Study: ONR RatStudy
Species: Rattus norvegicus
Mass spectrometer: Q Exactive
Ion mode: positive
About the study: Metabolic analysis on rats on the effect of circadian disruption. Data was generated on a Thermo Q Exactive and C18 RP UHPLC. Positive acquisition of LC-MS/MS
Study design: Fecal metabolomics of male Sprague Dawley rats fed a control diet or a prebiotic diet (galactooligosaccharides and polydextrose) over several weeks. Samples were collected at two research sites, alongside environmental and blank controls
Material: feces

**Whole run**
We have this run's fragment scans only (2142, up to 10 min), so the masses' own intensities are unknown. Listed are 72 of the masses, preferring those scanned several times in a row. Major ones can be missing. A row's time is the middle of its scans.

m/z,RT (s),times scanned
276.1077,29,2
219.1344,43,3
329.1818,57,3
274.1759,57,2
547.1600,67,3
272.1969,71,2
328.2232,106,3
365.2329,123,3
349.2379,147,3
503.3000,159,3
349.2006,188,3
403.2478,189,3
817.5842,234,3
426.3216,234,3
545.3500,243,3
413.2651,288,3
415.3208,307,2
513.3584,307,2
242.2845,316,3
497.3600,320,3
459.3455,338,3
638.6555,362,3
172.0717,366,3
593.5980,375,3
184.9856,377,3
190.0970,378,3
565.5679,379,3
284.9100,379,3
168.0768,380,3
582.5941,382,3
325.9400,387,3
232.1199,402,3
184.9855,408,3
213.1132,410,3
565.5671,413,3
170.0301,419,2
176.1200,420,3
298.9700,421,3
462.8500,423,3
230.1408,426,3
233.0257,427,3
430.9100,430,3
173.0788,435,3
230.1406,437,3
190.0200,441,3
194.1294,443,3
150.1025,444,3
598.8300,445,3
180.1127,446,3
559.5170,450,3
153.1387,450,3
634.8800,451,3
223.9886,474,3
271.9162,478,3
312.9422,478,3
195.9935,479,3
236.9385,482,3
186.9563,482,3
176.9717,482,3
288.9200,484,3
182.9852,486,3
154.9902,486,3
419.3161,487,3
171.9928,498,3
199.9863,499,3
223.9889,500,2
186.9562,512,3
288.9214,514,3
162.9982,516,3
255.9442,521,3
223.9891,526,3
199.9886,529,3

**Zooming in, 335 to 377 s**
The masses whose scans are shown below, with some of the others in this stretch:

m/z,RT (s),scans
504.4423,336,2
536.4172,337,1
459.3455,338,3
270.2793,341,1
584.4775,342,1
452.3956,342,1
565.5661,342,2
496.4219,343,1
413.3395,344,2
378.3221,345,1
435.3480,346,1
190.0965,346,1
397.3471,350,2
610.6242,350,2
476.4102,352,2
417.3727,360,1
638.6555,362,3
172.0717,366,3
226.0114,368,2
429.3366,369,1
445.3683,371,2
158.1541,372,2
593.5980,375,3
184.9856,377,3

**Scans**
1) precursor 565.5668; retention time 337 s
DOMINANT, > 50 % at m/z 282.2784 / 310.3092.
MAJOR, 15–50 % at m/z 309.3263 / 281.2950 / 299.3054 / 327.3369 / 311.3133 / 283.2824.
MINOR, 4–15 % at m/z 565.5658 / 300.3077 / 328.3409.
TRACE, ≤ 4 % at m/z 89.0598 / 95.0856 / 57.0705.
Likely N-[2-(hexadecanoylamino)ethyl]octadecanamide, CCCCCCCCCCCCCCCCCC(=O)NCCNC(=O)CCCCCCCCCCCCCCC or a close isomer (C36H72N2O2, [M+H]+).
Assigned peaks: 281.2950 C18H37N2+; 282.2784 C18H36NO+; 299.3054 C18H39N2O+; 309.3263 C20H41N2+; 310.3092 C20H40NO+; 327.3369 C20H43N2O+; 565.5658 C36H73N2O2+ precursor

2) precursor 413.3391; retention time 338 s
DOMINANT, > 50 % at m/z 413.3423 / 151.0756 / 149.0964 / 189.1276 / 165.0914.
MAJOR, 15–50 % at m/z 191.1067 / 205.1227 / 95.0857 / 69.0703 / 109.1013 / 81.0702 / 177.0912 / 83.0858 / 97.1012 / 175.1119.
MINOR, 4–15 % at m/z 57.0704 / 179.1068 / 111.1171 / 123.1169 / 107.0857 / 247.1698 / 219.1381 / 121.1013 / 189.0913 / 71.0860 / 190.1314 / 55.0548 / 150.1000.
Ion formula probably C28H45O2+. A better scan would help confirm this.
Assigned peaks: 55.0548 C4H7+; 57.0704 C4H9+; 69.0703 C5H9+; 71.0860 C5H11+; 81.0702 C6H9+; 83.0858 C6H11+; 95.0857 C7H11+; 97.1012 C7H13+; 107.0857 C8H11+; 109.1013 C8H13+; 111.1171 C8H15+; 121.1013 C9H13+; 123.1169 C9H15+; 149.0964 C10H13O+; 151.0756 C9H11O2+; 165.0914 C10H13O2+; 175.1119 C12H15O+; 177.0912 C11H13O2+; 179.1068 C11H15O2+; 189.0913 C12H13O2+; 189.1276 C13H17O+; 191.1067 C12H15O2+; 205.1227 C13H17O2+; 219.1381 C14H19O2+; 247.1698 C16H23O2+; 413.3423 C28H45O2+ precursor
Structure candidates for C28H44O2 [M+H]+, most likely first: 0.17 CC(C)=CCCC(C)CCCC(C)=CCCC1(C)CCc2cc(O)c(C)c(C)c2O1; 0.09 CC(=CCCC1(C)CCc2c(C)c(O)cc(C)c2O1)CCC=C(C)CCCC(C)C; 0.74 other

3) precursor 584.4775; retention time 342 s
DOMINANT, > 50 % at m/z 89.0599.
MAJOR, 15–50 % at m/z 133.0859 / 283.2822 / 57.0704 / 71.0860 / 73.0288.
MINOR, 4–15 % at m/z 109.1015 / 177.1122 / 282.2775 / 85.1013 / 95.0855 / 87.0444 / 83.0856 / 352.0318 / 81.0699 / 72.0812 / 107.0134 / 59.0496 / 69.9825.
[M+NH4]+ of C30H62O9; a weak lead is CCCCCCCCCCCCCCOCCOCCOCCOCCOCCOCCOCCOCCO or something close to it.
Assigned peaks: 57.0704 C4H9+; 59.0496 C3H7O+; 71.0860 C5H11+; 73.0288 C3H5O2+; 81.0699 C6H9+; 83.0856 C6H11+; 85.1013 C6H13+; 87.0444 C4H7O2+; 89.0599 C4H9O2+; 95.0855 C7H11+; 109.1015 C8H13+; 133.0859 C6H13O3+; 177.1122 C8H17O4+

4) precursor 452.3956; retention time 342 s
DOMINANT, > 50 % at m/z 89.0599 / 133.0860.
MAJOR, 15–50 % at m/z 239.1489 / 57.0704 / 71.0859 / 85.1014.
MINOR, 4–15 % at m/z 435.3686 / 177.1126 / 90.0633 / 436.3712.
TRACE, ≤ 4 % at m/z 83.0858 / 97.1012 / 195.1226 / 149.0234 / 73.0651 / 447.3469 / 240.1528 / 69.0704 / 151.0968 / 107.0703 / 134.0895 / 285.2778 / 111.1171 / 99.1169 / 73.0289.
[M+NH4]+ of C24H50O6; a weak lead is CCCCCCCCCCCCCCOCCOCCOCCOCCOCCO or something close to it.
Assigned peaks: 57.0704 C4H9+; 71.0859 C5H11+; 85.1014 C6H13+; 239.1489 C10H23O6+; 435.3686 C24H51O6+ (loss of NH3)

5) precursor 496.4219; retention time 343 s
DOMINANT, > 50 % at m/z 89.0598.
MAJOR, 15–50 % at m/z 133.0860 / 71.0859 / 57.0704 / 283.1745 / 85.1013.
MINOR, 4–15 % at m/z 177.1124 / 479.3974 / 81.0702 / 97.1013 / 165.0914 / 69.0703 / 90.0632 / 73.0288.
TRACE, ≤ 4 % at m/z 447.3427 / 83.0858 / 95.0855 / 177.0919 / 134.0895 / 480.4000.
[M+NH4]+ of C26H54O7; a weak lead is 3,6,9,12,15,18-Hexaoxadotriacontan-1-ol, CCCCCCCCCCCCCCOCCOCCOCCOCCOCCOCCO or something close to it.
Assigned peaks: 57.0704 C4H9+; 69.0703 C5H9+; 71.0859 C5H11+; 73.0288 C3H5O2+; 81.0702 C6H9+; 85.1013 C6H13+; 97.1013 C7H13+; 165.0914 C10H13O2+; 283.1745 C12H27O7+; 479.3974 C26H55O7+ (loss of NH3)

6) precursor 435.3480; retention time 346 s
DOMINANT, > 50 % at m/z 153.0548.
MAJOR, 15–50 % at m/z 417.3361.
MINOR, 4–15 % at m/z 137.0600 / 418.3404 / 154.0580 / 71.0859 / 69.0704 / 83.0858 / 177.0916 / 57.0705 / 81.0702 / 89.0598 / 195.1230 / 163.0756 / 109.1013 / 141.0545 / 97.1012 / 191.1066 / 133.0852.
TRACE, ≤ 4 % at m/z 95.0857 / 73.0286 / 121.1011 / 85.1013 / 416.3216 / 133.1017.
Composition C27H47O4+; not identified further.
Assigned peaks: 57.0705 C4H9+; 69.0704 C5H9+; 71.0859 C5H11+; 81.0702 C6H9+; 83.0858 C6H11+; 97.1012 C7H13+; 109.1013 C8H13+; 137.0600 C8H9O2+; 141.0545 C7H9O3+; 153.0548 C8H9O3+; 163.0756 C10H11O2+; 177.0916 C11H13O2+; 191.1066 C12H15O2+; 417.3361 C27H45O3+ (loss of H2O)

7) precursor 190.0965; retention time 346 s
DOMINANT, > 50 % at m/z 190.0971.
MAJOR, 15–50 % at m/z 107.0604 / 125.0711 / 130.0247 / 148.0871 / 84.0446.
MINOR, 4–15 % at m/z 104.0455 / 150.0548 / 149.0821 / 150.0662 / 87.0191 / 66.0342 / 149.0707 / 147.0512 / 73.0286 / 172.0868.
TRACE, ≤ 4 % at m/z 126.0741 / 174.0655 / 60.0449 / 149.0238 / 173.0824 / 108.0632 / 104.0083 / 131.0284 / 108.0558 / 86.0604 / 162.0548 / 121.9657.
Ion C10H12N3O+, likely [M+H]+ of C10H11N3O; structure open.
Assigned peaks: 60.0449 C2H6NO+; 66.0342 C4H4N+; 84.0446 C4H6NO+; 107.0604 C6H7N2+ (loss of C4H5NO); 125.0711 C6H9N2O+ (loss of C4H3N); 148.0871 C8H10N3+ (loss of C2H2O); 149.0707 C8H9N2O+ (loss of C2H3N); 150.0662 C7H8N3O+ (loss of C3H4); 172.0868 C10H10N3+ (loss of H2O); 174.0655 C9H8N3O+ (loss of CH4); 190.0971 C10H12N3O+ precursor
Structure candidates for C10H11N3O [M+H]+, most likely first: 0.22 Cc1cc(C)n2c(=O)cc(C)nc2n1 (in silico); 0.78 other

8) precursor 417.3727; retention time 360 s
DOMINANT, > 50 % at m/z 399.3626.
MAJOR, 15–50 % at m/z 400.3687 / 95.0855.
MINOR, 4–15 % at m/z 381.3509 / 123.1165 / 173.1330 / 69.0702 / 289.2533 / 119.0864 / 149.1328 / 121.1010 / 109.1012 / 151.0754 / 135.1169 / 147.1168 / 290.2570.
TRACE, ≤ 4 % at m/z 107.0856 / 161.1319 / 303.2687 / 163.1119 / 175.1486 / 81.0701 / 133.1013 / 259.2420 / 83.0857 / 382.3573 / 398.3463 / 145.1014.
Composition C28H49O2+; not identified further.
Assigned peaks: 69.0702 C5H9+; 95.0855 C7H11+; 109.1012 C8H13+; 119.0864 C9H11+; 121.1010 C9H13+; 123.1165 C9H15+; 135.1169 C10H15+; 147.1168 C11H15+; 149.1328 C11H17+; 151.0754 C9H11O2+; 173.1330 C13H17+; 289.2533 C20H33O+; 381.3509 C28H45+ (loss of 2 H2O); 399.3626 C28H47O+ (loss of H2O)

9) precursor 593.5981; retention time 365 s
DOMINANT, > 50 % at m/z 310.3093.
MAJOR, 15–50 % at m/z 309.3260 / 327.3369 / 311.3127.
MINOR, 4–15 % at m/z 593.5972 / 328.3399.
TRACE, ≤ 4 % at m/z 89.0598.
Composition C38H77N2O2+; not identified further.
Assigned peaks: 309.3260 C20H41N2+; 310.3093 C20H40NO+; 327.3369 C20H43N2O+; 593.5972 C38H77N2O2+ precursor

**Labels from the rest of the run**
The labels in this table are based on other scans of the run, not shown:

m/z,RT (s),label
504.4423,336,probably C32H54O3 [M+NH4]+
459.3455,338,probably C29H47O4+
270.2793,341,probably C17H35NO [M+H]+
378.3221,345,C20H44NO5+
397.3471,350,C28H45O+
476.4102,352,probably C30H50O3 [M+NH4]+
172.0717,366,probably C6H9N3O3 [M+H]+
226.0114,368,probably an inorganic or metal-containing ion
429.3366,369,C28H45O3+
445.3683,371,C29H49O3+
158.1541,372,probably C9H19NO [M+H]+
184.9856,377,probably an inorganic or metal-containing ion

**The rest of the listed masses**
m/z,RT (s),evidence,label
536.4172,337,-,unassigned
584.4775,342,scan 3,"tentatively CCCCCCCCCCCCCCOCCOCCOCCOCCOCCOCCOCCOCCO or an isomer, C30H62O9 [M+NH4]+, usually a lab contaminant"
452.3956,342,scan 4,"tentatively CCCCCCCCCCCCCCOCCOCCOCCOCCOCCO or an isomer, C24H50O6 [M+NH4]+, usually a lab contaminant"
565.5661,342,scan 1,"likely N-[2-(hexadecanoylamino)ethyl]octadecanamide or an isomer, C36H72N2O2 [M+H]+, usually a lab contaminant"
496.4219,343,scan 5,"tentatively 3,6,9,12,15,18-Hexaoxadotriacontan-1-ol or an isomer, C26H54O7 [M+NH4]+, usually a lab contaminant"
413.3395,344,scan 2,tentatively C28H45O2+
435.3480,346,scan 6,C27H47O4+
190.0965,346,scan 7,probably C10H11N3O [M+H]+
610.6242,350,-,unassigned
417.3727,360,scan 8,C28H49O2+
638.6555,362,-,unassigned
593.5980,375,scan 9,C38H77N2O2+